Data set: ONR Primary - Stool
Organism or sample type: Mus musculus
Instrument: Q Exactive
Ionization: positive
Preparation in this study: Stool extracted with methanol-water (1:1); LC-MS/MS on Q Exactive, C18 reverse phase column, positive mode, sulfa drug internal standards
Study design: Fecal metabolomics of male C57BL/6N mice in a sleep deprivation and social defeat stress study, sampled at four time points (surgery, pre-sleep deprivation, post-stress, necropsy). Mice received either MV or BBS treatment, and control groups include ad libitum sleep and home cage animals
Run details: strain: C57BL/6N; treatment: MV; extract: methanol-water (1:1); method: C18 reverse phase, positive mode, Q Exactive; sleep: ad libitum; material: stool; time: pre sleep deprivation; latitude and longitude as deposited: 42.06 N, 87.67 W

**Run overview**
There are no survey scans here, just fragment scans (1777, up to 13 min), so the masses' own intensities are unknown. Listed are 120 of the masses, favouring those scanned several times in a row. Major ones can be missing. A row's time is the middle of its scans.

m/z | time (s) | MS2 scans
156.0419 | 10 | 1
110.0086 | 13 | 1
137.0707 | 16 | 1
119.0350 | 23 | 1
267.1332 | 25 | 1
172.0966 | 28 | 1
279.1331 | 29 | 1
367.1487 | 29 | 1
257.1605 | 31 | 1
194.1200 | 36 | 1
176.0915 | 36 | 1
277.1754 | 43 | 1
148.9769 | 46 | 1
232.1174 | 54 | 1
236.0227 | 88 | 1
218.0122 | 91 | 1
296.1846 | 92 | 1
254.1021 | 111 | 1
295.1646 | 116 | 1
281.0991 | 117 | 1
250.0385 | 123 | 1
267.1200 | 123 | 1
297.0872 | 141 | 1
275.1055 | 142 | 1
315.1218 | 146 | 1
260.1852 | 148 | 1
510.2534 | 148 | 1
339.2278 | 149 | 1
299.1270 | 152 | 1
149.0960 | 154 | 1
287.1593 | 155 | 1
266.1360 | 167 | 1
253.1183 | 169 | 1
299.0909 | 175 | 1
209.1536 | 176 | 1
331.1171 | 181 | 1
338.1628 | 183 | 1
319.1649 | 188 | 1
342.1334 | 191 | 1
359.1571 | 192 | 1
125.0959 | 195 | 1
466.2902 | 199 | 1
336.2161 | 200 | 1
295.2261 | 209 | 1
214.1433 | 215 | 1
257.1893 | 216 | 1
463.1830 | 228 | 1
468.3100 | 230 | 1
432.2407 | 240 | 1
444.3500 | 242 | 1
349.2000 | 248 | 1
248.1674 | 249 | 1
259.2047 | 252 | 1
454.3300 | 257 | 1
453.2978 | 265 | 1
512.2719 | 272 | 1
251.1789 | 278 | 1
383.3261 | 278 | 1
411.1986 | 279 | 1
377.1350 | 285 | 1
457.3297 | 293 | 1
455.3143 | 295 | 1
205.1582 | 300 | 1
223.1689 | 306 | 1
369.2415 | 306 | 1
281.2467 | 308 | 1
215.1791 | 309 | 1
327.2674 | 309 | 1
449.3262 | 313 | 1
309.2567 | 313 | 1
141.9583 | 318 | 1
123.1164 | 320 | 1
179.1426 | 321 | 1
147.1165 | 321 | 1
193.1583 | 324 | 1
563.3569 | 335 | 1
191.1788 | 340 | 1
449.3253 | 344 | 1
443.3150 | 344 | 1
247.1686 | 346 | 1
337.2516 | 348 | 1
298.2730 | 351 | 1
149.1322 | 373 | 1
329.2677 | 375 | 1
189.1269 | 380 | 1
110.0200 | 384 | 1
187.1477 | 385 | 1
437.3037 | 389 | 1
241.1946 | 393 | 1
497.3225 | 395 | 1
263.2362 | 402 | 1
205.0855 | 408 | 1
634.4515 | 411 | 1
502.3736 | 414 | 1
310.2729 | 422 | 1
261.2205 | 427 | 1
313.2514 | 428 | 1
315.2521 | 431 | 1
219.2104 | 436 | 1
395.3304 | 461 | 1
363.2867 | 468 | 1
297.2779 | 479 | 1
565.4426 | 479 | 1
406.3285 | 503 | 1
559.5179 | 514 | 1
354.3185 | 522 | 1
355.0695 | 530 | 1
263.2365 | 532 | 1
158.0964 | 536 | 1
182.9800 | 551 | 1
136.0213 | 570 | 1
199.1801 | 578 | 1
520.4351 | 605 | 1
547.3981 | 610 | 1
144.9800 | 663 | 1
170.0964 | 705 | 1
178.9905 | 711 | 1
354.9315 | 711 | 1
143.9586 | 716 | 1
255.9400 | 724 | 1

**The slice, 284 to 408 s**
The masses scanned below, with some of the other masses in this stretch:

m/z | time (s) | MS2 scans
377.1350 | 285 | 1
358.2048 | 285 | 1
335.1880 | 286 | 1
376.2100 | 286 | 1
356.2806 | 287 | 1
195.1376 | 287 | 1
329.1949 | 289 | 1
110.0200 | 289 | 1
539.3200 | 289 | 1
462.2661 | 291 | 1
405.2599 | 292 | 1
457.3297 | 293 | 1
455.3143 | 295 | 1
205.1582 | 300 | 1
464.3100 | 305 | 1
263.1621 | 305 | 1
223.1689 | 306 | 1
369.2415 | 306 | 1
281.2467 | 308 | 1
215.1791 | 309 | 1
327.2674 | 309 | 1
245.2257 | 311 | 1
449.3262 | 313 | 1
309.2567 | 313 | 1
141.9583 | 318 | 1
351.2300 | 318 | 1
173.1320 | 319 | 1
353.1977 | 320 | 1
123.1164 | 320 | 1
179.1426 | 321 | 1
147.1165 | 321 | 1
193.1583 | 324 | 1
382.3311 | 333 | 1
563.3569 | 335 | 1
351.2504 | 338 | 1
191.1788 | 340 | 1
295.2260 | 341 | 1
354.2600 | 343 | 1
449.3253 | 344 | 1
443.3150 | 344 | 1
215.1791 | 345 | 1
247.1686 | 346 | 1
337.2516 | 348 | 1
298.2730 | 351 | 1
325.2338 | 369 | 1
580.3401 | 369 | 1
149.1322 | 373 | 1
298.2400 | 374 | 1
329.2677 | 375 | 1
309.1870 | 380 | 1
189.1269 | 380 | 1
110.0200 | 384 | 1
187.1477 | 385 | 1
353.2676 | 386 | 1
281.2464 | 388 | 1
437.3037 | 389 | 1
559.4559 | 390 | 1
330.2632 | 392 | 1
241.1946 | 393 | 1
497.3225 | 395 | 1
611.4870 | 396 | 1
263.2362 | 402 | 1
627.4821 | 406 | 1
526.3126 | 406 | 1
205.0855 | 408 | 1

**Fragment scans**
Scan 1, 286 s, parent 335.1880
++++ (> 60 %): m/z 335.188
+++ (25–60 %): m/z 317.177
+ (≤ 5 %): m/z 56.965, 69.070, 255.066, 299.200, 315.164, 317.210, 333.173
Ion formula probably C19H28ClN2O+. A better scan would help confirm this.
Fragment ions: m/z 335.188 precursor; m/z 317.177 C19H26ClN2+; m/z 69.070 C5H9+

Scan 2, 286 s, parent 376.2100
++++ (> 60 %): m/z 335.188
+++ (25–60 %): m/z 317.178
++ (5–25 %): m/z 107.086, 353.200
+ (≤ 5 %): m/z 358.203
Ion formula probably C19H31NNaO5+. Another ion of the same compound would help confirm this.

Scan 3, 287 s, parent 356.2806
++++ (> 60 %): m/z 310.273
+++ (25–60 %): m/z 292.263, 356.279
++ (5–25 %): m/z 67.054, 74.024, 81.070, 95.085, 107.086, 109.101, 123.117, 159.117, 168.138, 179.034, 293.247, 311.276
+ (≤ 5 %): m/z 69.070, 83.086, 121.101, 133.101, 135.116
Ion formula probably C20H38NO4+. A better scan would help confirm this.
Fragment ions: m/z 356.279 precursor; m/z 310.273 C19H36NO2+; m/z 293.247 C19H33O2+; m/z 292.263 C19H34NO+; m/z 168.138 C10H18NO+; m/z 159.117 C12H15+; m/z 135.116 C10H15+; m/z 133.101 C10H13+; m/z 123.117 C9H15+; m/z 121.101 C9H13+; m/z 109.101 C8H13+; m/z 107.086 C8H11+; m/z 95.085 C7H11+; m/z 83.086 C6H11+; m/z 81.070 C6H9+; m/z 74.024 C2H4NO2+; m/z 69.070 C5H9+; m/z 67.054 C5H7+
Structure candidates for C20H37NO4 [M+H]+, most likely first: NC(CCCCCCCCC=CCCCCCCCC(=O)O)C(=O)O (in silico) 8%; 18-(carboxymethylamino)octadec-9-enoic acid, O=C(O)CCCCCCCC=CCCCCCCCCNCC(=O)O 6%; something else 86%

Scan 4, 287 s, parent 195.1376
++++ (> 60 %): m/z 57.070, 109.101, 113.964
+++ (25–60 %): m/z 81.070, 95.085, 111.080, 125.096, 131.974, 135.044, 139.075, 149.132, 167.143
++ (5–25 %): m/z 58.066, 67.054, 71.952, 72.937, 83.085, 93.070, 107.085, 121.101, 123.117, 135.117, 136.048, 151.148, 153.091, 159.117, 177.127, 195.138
Ion C12H19O2+, likely [M+H]+ of C12H18O2; structure open.
Fragment ions: m/z 195.138 precursor; m/z 177.127 C12H17O+; m/z 167.143 C11H19O+; m/z 159.117 C12H15+; m/z 153.091 C9H13O2+; m/z 151.148 C11H19+; m/z 149.132 C11H17+; m/z 139.075 C8H11O2+; m/z 135.117 C10H15+; m/z 125.096 C8H13O+; m/z 123.117 C9H15+; m/z 121.101 C9H13+; m/z 111.080 C7H11O+; m/z 109.101 C8H13+; m/z 107.085 C8H11+; m/z 95.085 C7H11+; m/z 93.070 C7H9+; m/z 83.085 C6H11+; m/z 81.070 C6H9+; m/z 67.054 C5H7+; m/z 57.070 C4H9+

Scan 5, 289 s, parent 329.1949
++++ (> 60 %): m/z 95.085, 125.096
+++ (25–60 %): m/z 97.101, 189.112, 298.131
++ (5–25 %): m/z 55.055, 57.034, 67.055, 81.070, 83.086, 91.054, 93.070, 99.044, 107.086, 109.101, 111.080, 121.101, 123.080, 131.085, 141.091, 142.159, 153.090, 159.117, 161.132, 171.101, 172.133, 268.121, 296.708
Ion C17H29O6+, likely [M+H]+ of C17H28O6; structure open.
Fragment ions: m/z 189.112 C9H17O4+; m/z 171.101 C9H15O3+; m/z 161.132 C12H17+; m/z 159.117 C12H15+; m/z 153.090 C9H13O2+; m/z 141.091 C8H13O2+; m/z 131.085 C10H11+; m/z 125.096 C8H13O+; m/z 123.080 C8H11O+; m/z 121.101 C9H13+; m/z 111.080 C7H11O+; m/z 109.101 C8H13+; m/z 107.086 C8H11+; m/z 99.044 C5H7O2+; m/z 97.101 C7H13+; m/z 95.085 C7H11+; m/z 93.070 C7H9+; m/z 91.054 C7H7+; m/z 83.086 C6H11+; m/z 81.070 C6H9+; m/z 67.055 C5H7+; m/z 57.034 C3H5O+; m/z 55.055 C4H7+

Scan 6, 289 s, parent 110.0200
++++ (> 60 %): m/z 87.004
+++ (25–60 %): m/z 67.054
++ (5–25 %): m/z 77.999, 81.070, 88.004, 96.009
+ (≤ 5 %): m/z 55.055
Unassigned.

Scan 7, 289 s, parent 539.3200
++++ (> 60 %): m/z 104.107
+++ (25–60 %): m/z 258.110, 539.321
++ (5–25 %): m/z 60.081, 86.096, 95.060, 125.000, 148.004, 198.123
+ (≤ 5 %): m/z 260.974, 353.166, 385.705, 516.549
Small ions: 104.107 C5H14NO+, 95.060 C5H7N2+, 86.096 C5H12N+, 60.081 C3H10N+. Possible markers: 104.107 (choline).

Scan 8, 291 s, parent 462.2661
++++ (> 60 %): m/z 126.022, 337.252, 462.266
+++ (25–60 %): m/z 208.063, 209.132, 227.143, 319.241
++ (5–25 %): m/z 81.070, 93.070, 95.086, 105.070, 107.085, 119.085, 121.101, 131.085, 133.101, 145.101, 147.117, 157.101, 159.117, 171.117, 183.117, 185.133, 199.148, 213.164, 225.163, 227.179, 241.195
Ion formula probably C26H40NO4S+.
Fragment ions: m/z 462.266 precursor; m/z 337.252 C24H33O+; m/z 319.241 C24H31+; m/z 241.195 C18H25+; m/z 227.179 C17H23+; m/z 227.143 C16H19O+; m/z 225.163 C17H21+; m/z 213.164 C16H21+; m/z 209.132 C16H17+; m/z 208.063 C7H14NO4S+; m/z 199.148 C15H19+; m/z 185.133 C14H17+; m/z 183.117 C14H15+; m/z 171.117 C13H15+; m/z 159.117 C12H15+; m/z 157.101 C12H13+; m/z 147.117 C11H15+; m/z 145.101 C11H13+; m/z 133.101 C10H13+; m/z 131.085 C10H11+; m/z 126.022 C2H8NO3S+; m/z 121.101 C9H13+; m/z 119.085 C9H11+; m/z 107.085 C8H11+; m/z 105.070 C8H9+; m/z 95.086 C7H11+; m/z 93.070 C7H9+; m/z 81.070 C6H9+

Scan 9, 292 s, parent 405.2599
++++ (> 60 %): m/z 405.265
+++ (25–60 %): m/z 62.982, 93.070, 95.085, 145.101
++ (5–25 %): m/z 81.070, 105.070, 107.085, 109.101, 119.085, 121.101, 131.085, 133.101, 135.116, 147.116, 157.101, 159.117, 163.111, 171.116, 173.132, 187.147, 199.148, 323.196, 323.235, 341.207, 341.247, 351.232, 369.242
Ion C24H37O5+, likely [M+H]+ of C24H36O5; structure open.
Fragment ions: m/z 405.265 precursor; m/z 369.242 C24H33O3+; m/z 351.232 C24H31O2+; m/z 341.247 C23H33O2+; m/z 199.148 C15H19+; m/z 187.147 C14H19+; m/z 173.132 C13H17+; m/z 171.116 C13H15+; m/z 163.111 C11H15O+; m/z 159.117 C12H15+; m/z 157.101 C12H13+; m/z 147.116 C11H15+; m/z 145.101 C11H13+; m/z 135.116 C10H15+; m/z 133.101 C10H13+; m/z 131.085 C10H11+; m/z 121.101 C9H13+; m/z 119.085 C9H11+; m/z 109.101 C8H13+; m/z 107.085 C8H11+; m/z 105.070 C8H9+; m/z 95.085 C7H11+; m/z 93.070 C7H9+; m/z 81.070 C6H9+
Structure candidates for C24H36O5 [M+H]+, most likely first: 3alpha,11-Dihydroxy-12-oxo-5beta-chol-9(11)-en-24-oic Acid, CC(CCC(=O)O)C1CCC2C3CCC4CC(O)CCC4(C)C3=C(O)C(=O)C12C 11%; 6,7-diketolithocholic acid, CC(CCC(=O)O)C1CCC2C3C(=O)C(=O)C4CC(O)CCC4(C)C3CCC12C 5%; something else 84%

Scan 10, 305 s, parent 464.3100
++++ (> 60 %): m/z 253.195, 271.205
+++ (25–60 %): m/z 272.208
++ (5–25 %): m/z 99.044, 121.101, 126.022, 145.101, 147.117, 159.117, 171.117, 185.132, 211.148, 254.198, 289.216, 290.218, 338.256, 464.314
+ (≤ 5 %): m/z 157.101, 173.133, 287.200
Small ions: 171.117 C13H15+, 159.117 C12H15+, 147.117 C11H15+, 145.101 C11H13+, 121.101 C9H13+, 99.044 C5H7O2+. Formula candidates: C25H42N3O5+ 0.14.

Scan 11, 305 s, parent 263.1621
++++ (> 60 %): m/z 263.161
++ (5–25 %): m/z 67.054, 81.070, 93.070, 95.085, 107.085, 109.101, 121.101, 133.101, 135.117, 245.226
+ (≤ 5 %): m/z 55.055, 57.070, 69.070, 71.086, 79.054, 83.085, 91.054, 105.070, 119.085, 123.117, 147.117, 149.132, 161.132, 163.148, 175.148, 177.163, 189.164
Ion formula probably C14H24NaO3+.
Fragment ions: m/z 263.161 precursor; m/z 189.164 C14H21+; m/z 177.163 C13H21+; m/z 175.148 C13H19+; m/z 163.148 C12H19+; m/z 161.132 C12H17+; m/z 149.132 C11H17+; m/z 147.117 C11H15+; m/z 135.117 C10H15+; m/z 133.101 C10H13+; m/z 123.117 C9H15+; m/z 121.101 C9H13+; m/z 119.085 C9H11+; m/z 109.101 C8H13+; m/z 107.085 C8H11+; m/z 105.070 C8H9+; m/z 95.085 C7H11+; m/z 93.070 C7H9+; m/z 91.054 C7H7+; m/z 83.085 C6H11+; m/z 81.070 C6H9+; m/z 79.054 C6H7+; m/z 71.086 C5H11+; m/z 69.070 C5H9+; m/z 67.054 C5H7+; m/z 57.070 C4H9+; m/z 55.055 C4H7+

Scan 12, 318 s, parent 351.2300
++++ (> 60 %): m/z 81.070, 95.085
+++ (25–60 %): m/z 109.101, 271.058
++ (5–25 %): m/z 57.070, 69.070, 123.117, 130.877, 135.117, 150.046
Ion formula probably C24H31O2+. May be an in-source fragment.
Fragment ions: m/z 135.117 C10H15+; m/z 123.117 C9H15+; m/z 109.101 C8H13+; m/z 95.085 C7H11+; m/z 81.070 C6H9+; m/z 69.070 C5H9+; m/z 57.070 C4H9+

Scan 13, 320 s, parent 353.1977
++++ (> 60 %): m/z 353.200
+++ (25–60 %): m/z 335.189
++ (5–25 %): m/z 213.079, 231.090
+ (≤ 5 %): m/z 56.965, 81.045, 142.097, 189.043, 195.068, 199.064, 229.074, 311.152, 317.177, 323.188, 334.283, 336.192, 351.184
Reads as metal adduct ion.

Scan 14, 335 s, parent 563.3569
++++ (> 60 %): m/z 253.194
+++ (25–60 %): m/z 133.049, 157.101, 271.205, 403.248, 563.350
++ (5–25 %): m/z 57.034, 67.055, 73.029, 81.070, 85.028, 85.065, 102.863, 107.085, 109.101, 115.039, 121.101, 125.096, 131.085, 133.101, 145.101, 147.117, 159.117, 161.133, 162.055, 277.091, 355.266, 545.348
Precursor ion composition C32H51O8+; no structure assigned.
Fragment ions: m/z 545.348 C32H49O7+; m/z 403.248 C24H35O5+; m/z 277.091 C11H17O8+; m/z 271.205 C19H27O+; m/z 253.194 C19H25+; m/z 159.117 C12H15+; m/z 157.101 C12H13+; m/z 147.117 C11H15+; m/z 145.101 C11H13+; m/z 133.101 C10H13+; m/z 133.049 C5H9O4+; m/z 131.085 C10H11+; m/z 125.096 C8H13O+; m/z 121.101 C9H13+; m/z 115.039 C5H7O3+; m/z 109.101 C8H13+; m/z 107.085 C8H11+; m/z 85.065 C5H9O+; m/z 85.028 C4H5O2+; m/z 81.070 C6H9+; m/z 73.029 C3H5O2+; m/z 67.055 C5H7+; m/z 57.034 C3H5O+

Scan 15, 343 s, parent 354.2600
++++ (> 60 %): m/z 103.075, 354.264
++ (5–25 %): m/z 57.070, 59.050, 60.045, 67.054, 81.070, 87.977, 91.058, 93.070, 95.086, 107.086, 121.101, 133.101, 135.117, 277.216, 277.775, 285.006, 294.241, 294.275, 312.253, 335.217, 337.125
Small ions: 135.117 C10H15+, 133.101 C10H13+, 121.101 C9H13+, 107.086 C8H11+, 103.075 C5H11O2+, 95.086 C7H11+, 93.070 C7H9+, 81.070 C6H9+, 67.054 C5H7+, 60.045 C2H6NO+, 59.050 C3H7O+, 57.070 C4H9+.

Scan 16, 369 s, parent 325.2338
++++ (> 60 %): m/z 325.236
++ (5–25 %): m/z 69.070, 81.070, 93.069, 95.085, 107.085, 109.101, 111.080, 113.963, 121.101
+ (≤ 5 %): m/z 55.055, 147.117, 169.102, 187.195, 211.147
Small ions: 121.101 C9H13+, 109.101 C8H13+, 107.085 C8H11+, 95.085 C7H11+, 93.069 C7H9+, 81.070 C6H9+, 69.070 C5H9+, 55.055 C4H7+. Formula candidates: C17H34NaO4+ 0.12.

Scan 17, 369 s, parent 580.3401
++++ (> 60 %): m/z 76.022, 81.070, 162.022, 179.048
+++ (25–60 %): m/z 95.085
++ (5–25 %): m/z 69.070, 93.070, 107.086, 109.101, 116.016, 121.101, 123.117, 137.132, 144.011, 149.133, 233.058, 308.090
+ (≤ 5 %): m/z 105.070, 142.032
Ion C30H50N3O6S+, likely [M+H]+ of C30H49N3O6S; structure open.
Fragment ions: m/z 308.090 C10H18N3O6S+; m/z 162.022 C5H8NO3S+; m/z 149.133 C11H17+; m/z 144.011 C5H6NO2S+; m/z 142.032 C6H8NOS+; m/z 137.132 C10H17+; m/z 123.117 C9H15+; m/z 121.101 C9H13+; m/z 116.016 C4H6NOS+; m/z 109.101 C8H13+; m/z 107.086 C8H11+; m/z 105.070 C8H9+; m/z 95.085 C7H11+; m/z 93.070 C7H9+; m/z 81.070 C6H9+; m/z 76.022 C2H6NS+; m/z 69.070 C5H9+
Structure candidates for C30H49N3O6S [M+H]+, most likely first: CC(C)=CCCC(C)=CCCC(C)=CCCC(C)=CCSCC(NC(=O)CCC(N)C(=O)O)C(=O)NCC(=O)O 47%; CC(C)=CCCC(C)=CCCC(C)=CCCC(C)=CCNC(CCC(=O)NC(CS)C(=O)NCC(=O)O)C(=O)O 14%; something else 39%

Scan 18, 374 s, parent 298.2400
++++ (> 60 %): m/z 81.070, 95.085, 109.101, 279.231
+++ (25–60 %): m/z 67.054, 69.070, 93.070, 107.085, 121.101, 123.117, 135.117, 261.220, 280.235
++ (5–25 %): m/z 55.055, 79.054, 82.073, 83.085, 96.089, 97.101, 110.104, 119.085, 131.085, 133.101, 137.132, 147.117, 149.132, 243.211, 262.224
Small ions: 97.101 C7H13+, 95.085 C7H11+, 93.070 C7H9+, 83.085 C6H11+, 81.070 C6H9+, 79.054 C6H7+, 69.070 C5H9+, 67.054 C5H7+, 55.055 C4H7+.

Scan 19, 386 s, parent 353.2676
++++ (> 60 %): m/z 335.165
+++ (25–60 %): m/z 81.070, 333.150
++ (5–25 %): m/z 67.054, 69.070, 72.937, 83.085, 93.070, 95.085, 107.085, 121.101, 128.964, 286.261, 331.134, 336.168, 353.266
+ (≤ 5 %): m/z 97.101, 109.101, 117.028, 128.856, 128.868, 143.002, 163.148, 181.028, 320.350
Composition C21H37O4+; not identified further. A better scan would help confirm this.

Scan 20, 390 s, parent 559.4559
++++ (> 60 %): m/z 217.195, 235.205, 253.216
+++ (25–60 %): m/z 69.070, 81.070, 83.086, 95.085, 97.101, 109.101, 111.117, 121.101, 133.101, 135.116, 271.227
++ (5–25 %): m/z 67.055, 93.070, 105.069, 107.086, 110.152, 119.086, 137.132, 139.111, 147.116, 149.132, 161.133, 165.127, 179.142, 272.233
Ion formula probably C32H63O7+.
Fragment ions: m/z 271.227 C16H31O3+; m/z 253.216 C16H29O2+; m/z 235.205 C16H27O+; m/z 217.195 C16H25+; m/z 179.142 C12H19O+; m/z 165.127 C11H17O+; m/z 161.133 C12H17+; m/z 149.132 C11H17+; m/z 147.116 C11H15+; m/z 139.111 C9H15O+; m/z 137.132 C10H17+; m/z 135.116 C10H15+; m/z 133.101 C10H13+; m/z 121.101 C9H13+; m/z 119.086 C9H11+; m/z 111.117 C8H15+; m/z 109.101 C8H13+; m/z 107.086 C8H11+; m/z 105.069 C8H9+; m/z 97.101 C7H13+; m/z 95.085 C7H11+; m/z 93.070 C7H9+; m/z 83.086 C6H11+; m/z 81.070 C6H9+; m/z 69.070 C5H9+; m/z 67.055 C5H7+
Structure candidates for C32H62O7 [M+H]+, most likely first: O=C(O)CCCCCCCCC(O)CCCCCCOC(=O)CCCCCCCCC(O)CCCCCCO 7%; O=C(O)CCCCCCCCC(CCCCCCO)OC(=O)CCCCCCCCC(O)CCCCCCO 6%; something else 87%

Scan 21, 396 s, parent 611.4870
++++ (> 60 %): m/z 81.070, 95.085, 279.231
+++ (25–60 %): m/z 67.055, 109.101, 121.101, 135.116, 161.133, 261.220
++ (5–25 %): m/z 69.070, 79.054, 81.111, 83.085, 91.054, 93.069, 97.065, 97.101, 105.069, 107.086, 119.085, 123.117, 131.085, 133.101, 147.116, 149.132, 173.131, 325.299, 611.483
Ion formula probably C36H67O7+.
Fragment ions: m/z 611.483 precursor; m/z 279.231 C18H31O2+; m/z 261.220 C18H29O+; m/z 161.133 C12H17+; m/z 149.132 C11H17+; m/z 147.116 C11H15+; m/z 135.116 C10H15+; m/z 133.101 C10H13+; m/z 131.085 C10H11+; m/z 123.117 C9H15+; m/z 121.101 C9H13+; m/z 119.085 C9H11+; m/z 109.101 C8H13+; m/z 107.086 C8H11+; m/z 105.069 C8H9+; m/z 97.101 C7H13+; m/z 97.065 C6H9O+; m/z 95.085 C7H11+; m/z 93.069 C7H9+; m/z 91.054 C7H7+; m/z 83.085 C6H11+; m/z 81.070 C6H9+; m/z 79.054 C6H7+; m/z 69.070 C5H9+; m/z 67.055 C5H7+
Structure candidates for C36H68O8 [M+H-H2O]+, most likely first: CCCCCC=CCC(O)C(O)CCCCCCCC(=O)OC(CCCCCCCC(=O)O)C(O)CCCCCCCCO (in silico) 7%; CCCCCC=CCC(O)C(O)CCCCCCCC(=O)OC(CCCCCCCC(=O)O)C(O)CC(O)CCCCCC (in silico) 6%; something else 87%

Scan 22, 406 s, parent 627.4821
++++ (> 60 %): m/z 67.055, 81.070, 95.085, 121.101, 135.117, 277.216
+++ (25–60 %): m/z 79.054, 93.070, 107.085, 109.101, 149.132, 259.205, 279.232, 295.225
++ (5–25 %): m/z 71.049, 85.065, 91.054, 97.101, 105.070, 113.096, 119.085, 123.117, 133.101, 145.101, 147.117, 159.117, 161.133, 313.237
Formula candidates: C36H67O8+ 0.85. The first would be C36H66O8 as [M+H]+. Assuming C36H67O8+: fragment formulas: 313.237 C18H33O4+, 295.225 C18H31O3+, 279.232 C18H31O2+, 277.216 C18H29O2+, 259.205 C18H27O+, 161.133 C12H17+, 159.117 C12H15+, 149.132 C11H17+, 147.117 C11H15+, 145.101 C11H13+, 135.117 C10H15+, 133.101 C10H13+, 123.117 C9H15+, 121.101 C9H13+, 119.085 C9H11+, 113.096 C7H13O+, 109.101 C8H13+, 107.085 C8H11+, 105.070 C8H9+, 97.101 C7H13+, 95.085 C7H11+, 93.070 C7H9+, 91.054 C7H7+, 85.065 C5H9O+, 81.070 C6H9+, 79.054 C6H7+, 71.049 C4H7O+, 67.055 C5H7+.

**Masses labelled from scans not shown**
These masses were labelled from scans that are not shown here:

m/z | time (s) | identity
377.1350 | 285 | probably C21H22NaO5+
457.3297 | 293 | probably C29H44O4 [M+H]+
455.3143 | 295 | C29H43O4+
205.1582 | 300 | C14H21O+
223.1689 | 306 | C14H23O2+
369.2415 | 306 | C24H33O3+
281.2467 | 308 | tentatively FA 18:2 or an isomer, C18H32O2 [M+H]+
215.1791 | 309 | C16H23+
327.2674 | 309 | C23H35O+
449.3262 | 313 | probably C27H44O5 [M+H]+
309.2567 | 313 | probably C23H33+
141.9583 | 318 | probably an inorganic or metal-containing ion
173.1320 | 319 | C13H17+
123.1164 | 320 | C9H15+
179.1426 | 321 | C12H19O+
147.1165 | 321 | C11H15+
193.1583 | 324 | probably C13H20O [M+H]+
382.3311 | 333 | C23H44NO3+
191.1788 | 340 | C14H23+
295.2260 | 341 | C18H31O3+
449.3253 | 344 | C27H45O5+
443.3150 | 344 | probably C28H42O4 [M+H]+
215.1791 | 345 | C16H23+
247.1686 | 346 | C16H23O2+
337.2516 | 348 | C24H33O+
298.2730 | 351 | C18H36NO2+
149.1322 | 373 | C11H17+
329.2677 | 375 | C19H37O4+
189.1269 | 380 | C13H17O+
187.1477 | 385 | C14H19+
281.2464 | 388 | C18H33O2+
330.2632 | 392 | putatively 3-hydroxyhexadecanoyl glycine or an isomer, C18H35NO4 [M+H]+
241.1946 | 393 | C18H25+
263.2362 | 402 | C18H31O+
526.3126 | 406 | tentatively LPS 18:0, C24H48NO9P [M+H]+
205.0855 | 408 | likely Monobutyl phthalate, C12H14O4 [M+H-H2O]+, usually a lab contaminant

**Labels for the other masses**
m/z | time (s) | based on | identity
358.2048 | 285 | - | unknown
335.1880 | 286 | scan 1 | tentatively C19H28ClN2O+
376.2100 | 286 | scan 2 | tentatively C19H31NNaO5+
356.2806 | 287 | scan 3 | tentatively C20H38NO4+
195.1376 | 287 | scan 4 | probably C12H18O2 [M+H]+
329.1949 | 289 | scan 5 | probably C17H28O6 [M+H]+
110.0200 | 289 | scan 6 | unknown
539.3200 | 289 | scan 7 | unknown
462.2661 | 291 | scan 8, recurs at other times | tentatively C26H40NO4S+ (perhaps background, or a peak's tail)
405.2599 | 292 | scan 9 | probably C24H36O5 [M+H]+
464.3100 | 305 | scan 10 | unknown
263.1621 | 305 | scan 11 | tentatively C14H24NaO3+
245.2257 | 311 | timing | probably [M+H-2H2O]+ of the molecule that gives 281.2467 (tentatively FA 18:2 or an isomer)
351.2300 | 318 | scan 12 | tentatively C24H31O2+
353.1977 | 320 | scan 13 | probably a metal adduct ion
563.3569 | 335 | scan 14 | C32H51O8+
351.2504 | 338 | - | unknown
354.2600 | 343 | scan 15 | unknown
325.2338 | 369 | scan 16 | unknown
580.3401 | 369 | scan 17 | probably C30H49N3O6S [M+H]+
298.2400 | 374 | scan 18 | unknown
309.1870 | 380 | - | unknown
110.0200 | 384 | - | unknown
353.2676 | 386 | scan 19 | probably C21H37O4+
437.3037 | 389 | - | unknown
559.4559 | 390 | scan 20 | tentatively C32H63O7+
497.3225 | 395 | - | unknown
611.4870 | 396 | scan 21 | tentatively C36H67O7+
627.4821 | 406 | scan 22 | unknown

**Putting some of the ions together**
- At 308 s, 2 masses probably come from one molecule, tentatively FA 18:2 or an isomer (C18H32O2): 281.2467 [M+H]+ and 245.2257 [M+H-2H2O]+.